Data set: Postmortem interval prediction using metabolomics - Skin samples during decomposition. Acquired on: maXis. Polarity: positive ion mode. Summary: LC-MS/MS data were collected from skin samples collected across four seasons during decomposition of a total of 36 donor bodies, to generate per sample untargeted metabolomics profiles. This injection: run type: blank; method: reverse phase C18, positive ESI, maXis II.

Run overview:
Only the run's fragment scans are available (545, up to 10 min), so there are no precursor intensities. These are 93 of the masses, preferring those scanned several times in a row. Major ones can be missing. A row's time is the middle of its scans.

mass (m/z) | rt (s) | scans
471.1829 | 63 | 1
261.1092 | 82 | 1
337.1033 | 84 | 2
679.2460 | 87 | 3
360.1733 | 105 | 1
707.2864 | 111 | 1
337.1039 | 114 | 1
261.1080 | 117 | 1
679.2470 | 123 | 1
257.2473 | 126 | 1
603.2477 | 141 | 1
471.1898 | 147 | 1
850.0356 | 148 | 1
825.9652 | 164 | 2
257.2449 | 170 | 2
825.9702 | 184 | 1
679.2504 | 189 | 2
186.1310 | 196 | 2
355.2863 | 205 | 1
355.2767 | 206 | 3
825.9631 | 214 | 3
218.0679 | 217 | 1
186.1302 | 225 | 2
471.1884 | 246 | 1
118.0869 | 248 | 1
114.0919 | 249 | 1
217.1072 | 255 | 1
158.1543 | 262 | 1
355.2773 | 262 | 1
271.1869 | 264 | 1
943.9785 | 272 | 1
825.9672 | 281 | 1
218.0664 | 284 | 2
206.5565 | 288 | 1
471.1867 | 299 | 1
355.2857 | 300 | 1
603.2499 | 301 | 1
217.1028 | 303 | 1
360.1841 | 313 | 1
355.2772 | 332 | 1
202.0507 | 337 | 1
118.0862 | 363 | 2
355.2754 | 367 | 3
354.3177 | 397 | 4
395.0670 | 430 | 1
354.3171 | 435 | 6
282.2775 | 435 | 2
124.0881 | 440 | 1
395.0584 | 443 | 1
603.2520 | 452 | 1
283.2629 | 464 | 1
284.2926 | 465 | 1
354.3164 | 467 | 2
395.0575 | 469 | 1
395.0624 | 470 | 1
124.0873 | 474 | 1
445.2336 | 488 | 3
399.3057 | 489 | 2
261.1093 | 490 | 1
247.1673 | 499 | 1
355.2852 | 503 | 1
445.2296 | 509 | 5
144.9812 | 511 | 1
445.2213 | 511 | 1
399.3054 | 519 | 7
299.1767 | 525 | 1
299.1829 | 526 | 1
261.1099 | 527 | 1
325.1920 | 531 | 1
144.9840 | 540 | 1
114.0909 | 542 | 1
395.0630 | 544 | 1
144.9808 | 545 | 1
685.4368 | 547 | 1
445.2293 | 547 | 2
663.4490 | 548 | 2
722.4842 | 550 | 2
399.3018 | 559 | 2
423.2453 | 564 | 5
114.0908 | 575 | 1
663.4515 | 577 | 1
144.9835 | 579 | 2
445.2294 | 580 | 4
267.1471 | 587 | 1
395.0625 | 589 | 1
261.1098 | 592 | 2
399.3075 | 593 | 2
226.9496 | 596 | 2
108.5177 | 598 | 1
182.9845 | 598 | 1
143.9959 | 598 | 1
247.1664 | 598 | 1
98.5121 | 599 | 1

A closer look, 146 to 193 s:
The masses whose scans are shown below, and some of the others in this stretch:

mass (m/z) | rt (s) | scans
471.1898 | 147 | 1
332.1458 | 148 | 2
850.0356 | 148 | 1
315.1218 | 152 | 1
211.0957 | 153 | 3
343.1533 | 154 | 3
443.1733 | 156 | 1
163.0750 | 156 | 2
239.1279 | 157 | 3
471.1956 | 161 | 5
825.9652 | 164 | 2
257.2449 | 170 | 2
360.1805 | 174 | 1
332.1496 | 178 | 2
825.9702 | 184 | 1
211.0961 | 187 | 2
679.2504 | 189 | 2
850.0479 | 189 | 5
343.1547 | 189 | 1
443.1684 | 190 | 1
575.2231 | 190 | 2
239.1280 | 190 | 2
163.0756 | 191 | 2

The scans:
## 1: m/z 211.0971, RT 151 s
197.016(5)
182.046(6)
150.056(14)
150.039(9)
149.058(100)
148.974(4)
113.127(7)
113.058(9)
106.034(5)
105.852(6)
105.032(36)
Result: Composition C11H15O4+; not identified further. This scan alone may not settle the call. Some main peaks are unassigned, so the spectrum may be mixed.

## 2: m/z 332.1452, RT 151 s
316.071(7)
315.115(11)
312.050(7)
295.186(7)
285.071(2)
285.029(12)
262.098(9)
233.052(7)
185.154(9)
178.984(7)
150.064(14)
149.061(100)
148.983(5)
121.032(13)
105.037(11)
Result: Composition C18H22NO5+; not identified further. This scan alone may not settle the call. (p = 0.95).
Fragment ions: 149.061 C9H9O2+

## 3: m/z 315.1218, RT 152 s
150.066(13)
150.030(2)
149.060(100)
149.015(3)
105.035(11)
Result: [M+H]+ of C18H18O5, probably Diethylene glycol dibenzoate, O=C(OCCOCCOC(=O)c1ccccc1)c1ccccc1. (p = 0.84).
Candidates for C18H18O5 [M+H]+, with the chance of each: Diethylene glycol dibenzoate, O=C(OCCOCCOC(=O)c1ccccc1)c1ccccc1 84% | something else 16%
Fragment ions: 149.060 C9H9O2+ | 105.035 C7H5O+ benzoyl

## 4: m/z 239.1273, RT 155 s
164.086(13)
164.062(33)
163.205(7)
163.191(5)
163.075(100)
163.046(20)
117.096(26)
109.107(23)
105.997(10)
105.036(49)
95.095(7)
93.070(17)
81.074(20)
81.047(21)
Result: Tentative composition C13H19O4+. This scan alone may not settle the call.

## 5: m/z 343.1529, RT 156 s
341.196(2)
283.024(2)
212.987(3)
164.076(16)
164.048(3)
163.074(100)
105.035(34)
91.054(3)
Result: [M+H]+ of C20H22O5; best candidate, uncertain: Di(propylene glycol) dibenzoate, CC(COCC(C)OC(=O)c1ccccc1)OC(=O)c1ccccc1. (p = 0.61). Likely class: Benzene and substituted derivatives.
Candidates for C20H22O5 [M+H]+, with the chance of each: Di(propylene glycol) dibenzoate, CC(COCC(C)OC(=O)c1ccccc1)OC(=O)c1ccccc1 61% | 2-(2-benzoyloxypropoxy)propyl benzoate, CC(COC(=O)c1ccccc1)OCC(C)OC(=O)c1ccccc1 11% | 3-(3-benzoyloxypropoxy)propyl benzoate, O=C(OCCCOCCCOC(=O)c1ccccc1)c1ccccc1 10% | 2-(1-benzoyloxypropan-2-yloxy)propyl benzoate, CC(COC(=O)c1ccccc1)OC(C)COC(=O)c1ccccc1 9% | something else 9%
Fragment ions: 163.074 C10H11O2+ | 105.035 C7H5O+

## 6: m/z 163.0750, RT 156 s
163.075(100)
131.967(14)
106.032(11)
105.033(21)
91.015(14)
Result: Composition C10H11O2+; not identified further. Possibly formed in the source.

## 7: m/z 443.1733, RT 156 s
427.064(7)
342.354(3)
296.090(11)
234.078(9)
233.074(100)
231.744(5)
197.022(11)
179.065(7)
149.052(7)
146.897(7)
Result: Candidate ion formulas, none certain: C22H27N4O4S+ 0.23. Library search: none.

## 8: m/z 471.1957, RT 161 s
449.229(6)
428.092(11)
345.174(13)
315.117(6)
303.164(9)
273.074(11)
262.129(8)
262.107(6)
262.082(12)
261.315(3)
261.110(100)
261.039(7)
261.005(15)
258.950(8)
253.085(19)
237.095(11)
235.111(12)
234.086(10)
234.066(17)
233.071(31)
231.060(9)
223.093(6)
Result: C24H32NaO8+; most likely C24H32O8 as [M+Na]+. No structure assigned. This scan alone may not settle the call. (p = 0.74).
Fragment ions: 237.095 C9H17O7+ | 223.093 C10H16NaO4+

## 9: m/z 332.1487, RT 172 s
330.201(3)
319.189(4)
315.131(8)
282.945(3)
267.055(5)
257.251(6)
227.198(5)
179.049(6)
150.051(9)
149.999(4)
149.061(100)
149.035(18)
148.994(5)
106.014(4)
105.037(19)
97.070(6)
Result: Composition C18H22NO5+; not identified further. This scan alone may not settle the call. (p = 0.96).
Fragment ions: 179.049 C13H7O+ | 149.061 C9H9O2+ | 106.014 C2H4NO4+

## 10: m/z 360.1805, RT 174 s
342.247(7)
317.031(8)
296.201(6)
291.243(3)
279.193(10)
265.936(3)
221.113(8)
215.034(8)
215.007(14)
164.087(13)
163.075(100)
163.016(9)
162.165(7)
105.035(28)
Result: Tentative composition C20H26NO5+. This scan alone may not settle the call. (p = 0.81).
Fragment ions: 215.034 C12H7O4+ | 163.075 C10H11O2+ | 105.035 C7H5O+

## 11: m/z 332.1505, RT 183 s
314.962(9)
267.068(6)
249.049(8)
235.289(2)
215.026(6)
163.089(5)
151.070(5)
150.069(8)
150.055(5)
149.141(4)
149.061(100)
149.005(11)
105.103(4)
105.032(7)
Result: Composition C18H22NO5+; not identified further. This scan alone may not settle the call. (p = 0.96).
Fragment ions: 150.055 C8H8NO2+ | 149.061 C9H9O2+ | 105.032 C7H5O+

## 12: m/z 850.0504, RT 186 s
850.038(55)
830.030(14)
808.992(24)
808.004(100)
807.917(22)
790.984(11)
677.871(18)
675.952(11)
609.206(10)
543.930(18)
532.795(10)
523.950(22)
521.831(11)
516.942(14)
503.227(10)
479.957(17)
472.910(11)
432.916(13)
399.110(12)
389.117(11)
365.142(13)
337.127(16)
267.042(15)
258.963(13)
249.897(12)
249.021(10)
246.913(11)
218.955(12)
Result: Precursor loses C3H6 to 808.004, C3H9N to 790.984. No confident formula. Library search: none.

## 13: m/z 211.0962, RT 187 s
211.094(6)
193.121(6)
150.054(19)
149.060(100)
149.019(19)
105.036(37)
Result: [M+H]+ of C11H14O4, probably 2-(2-Hydroxyethoxy)ethyl benzoate, O=C(OCCOCCO)c1ccccc1. (p = 0.77). Likely class: Benzene and substituted derivatives. This scan alone may not settle the call.
Candidates for C11H14O4 [M+H]+, with the chance of each: 2-(2-Hydroxyethoxy)ethyl benzoate, O=C(OCCOCCO)c1ccccc1 77% | something else 23%
Fragment ions: 149.060 C9H9O2+ (C2H6O2 lost)

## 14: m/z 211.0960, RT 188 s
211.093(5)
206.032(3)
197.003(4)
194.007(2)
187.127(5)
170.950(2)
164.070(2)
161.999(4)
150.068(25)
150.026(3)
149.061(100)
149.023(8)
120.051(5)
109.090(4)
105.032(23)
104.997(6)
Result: [M+H]+ of C11H14O4, probably 2-(2-Hydroxyethoxy)ethyl benzoate, O=C(OCCOCCO)c1ccccc1. (p = 0.77). Likely class: Benzene and substituted derivatives. This scan alone may not settle the call.
Candidates for C11H14O4 [M+H]+, with the chance of each: 2-(2-Hydroxyethoxy)ethyl benzoate, O=C(OCCOCCO)c1ccccc1 77% | something else 23%
Fragment ions: 149.061 C9H9O2+ (C2H6O2 lost) | 149.023 C8H5O3+

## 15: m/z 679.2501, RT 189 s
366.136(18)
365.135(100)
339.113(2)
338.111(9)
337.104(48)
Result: Tentative composition C38H40NaO10+. This ion alone may not settle the call. (p = 0.60)

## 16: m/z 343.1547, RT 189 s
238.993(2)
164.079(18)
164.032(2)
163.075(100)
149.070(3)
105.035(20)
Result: [M+H]+ of C20H22O5; best candidate, uncertain: Di(propylene glycol) dibenzoate, CC(COCC(C)OC(=O)c1ccccc1)OC(=O)c1ccccc1. (p = 0.61). Likely class: Benzene and substituted derivatives.
Candidates for C20H22O5 [M+H]+, with the chance of each: Di(propylene glycol) dibenzoate, CC(COCC(C)OC(=O)c1ccccc1)OC(=O)c1ccccc1 61% | 2-(2-benzoyloxypropoxy)propyl benzoate, CC(COC(=O)c1ccccc1)OCC(C)OC(=O)c1ccccc1 11% | 3-(3-benzoyloxypropoxy)propyl benzoate, O=C(OCCCOCCCOC(=O)c1ccccc1)c1ccccc1 10% | 2-(1-benzoyloxypropan-2-yloxy)propyl benzoate, CC(COC(=O)c1ccccc1)OC(C)COC(=O)c1ccccc1 9% | something else 9%
Fragment ions: 163.075 C10H11O2+ | 105.035 C7H5O+

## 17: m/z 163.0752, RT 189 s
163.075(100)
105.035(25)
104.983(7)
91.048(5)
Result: Tentative composition C10H11O2+. This scan alone may not settle the call.

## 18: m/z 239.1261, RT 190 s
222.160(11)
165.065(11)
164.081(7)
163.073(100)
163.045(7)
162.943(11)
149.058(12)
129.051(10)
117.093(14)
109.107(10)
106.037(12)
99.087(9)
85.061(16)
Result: Composition C13H19O4+; not identified further. This scan alone may not settle the call. Some main peaks are unassigned, so the spectrum may be mixed.

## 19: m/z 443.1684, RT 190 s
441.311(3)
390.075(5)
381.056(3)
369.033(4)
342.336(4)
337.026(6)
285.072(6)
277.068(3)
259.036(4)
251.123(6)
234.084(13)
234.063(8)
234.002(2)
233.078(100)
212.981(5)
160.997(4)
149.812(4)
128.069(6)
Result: Tentative composition C22H28NaO8+. This scan alone may not settle the call. (p = 0.66).
Fragment ions: 285.072 C14H14NaO5+

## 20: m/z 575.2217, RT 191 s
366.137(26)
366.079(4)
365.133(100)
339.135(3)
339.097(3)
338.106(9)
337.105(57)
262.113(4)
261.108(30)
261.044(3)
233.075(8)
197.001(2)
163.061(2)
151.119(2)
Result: C31H36NaO9+; most likely C31H36O9 as [M+Na]+. No structure assigned. (p = 0.78).
Fragment ions: 365.133 C20H22NaO5+ | 261.108 C13H18NaO4+

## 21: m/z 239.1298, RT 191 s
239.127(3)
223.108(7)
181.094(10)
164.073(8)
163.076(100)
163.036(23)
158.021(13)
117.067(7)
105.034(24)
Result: C13H19O4+; most likely C13H18O4 as [M+H]+. No structure assigned. (p = 0.90). Likely class: Benzene and substituted derivatives. This scan alone may not settle the call.
Fragment ions: 239.127 C13H19O4+ (precursor) | 163.076 C10H11O2+ (C3H8O2 lost) | 105.034 C7H5O+

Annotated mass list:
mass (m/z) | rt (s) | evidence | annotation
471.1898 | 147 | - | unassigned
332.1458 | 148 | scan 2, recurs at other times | probably C18H22NO5+ (perhaps background, or a peak's tail)
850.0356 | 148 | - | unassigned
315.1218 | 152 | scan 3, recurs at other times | likely Diethylene glycol dibenzoate, C18H18O5 [M+H]+, usually a lab contaminant (perhaps background, or a peak's tail)
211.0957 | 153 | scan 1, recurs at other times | probably C11H15O4+ (the spectrum may be mixed) (perhaps background, or a peak's tail)
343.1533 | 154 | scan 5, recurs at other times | tentatively Di(propylene glycol) dibenzoate, C20H22O5 [M+H]+, usually a lab contaminant (perhaps background, or a peak's tail)
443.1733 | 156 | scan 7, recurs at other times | unassigned (perhaps background, or a peak's tail)
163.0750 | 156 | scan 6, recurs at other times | probably C10H11O2+ (perhaps background, or a peak's tail)
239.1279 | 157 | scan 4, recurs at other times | tentatively C13H19O4+ (perhaps background, or a peak's tail)
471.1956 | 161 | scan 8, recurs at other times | probably C24H32O8 [M+Na]+ (perhaps background, or a peak's tail)
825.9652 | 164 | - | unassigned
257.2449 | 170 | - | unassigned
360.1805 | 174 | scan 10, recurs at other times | tentatively C20H26NO5+ (perhaps background, or a peak's tail)
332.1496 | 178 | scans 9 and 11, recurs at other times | probably C18H22NO5+ (perhaps background, or a peak's tail)
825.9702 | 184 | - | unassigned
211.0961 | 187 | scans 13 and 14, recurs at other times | likely 2-(2-Hydroxyethoxy)ethyl benzoate, C11H14O4 [M+H]+, usually a lab contaminant (perhaps background, or a peak's tail)
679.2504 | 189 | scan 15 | tentatively C38H40NaO10+
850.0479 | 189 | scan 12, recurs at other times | unassigned (perhaps background, or a peak's tail)
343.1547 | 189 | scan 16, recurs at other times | tentatively Di(propylene glycol) dibenzoate, C20H22O5 [M+H]+, usually a lab contaminant (perhaps background, or a peak's tail)
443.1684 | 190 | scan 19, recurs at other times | tentatively C22H28NaO8+ (perhaps background, or a peak's tail)
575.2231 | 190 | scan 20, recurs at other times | probably C31H36O9 [M+Na]+ (perhaps background, or a peak's tail)
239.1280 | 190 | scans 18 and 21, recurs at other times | probably C13H18O4 [M+H]+ (perhaps background, or a peak's tail)
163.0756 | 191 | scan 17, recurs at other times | tentatively C10H11O2+ (perhaps background, or a peak's tail)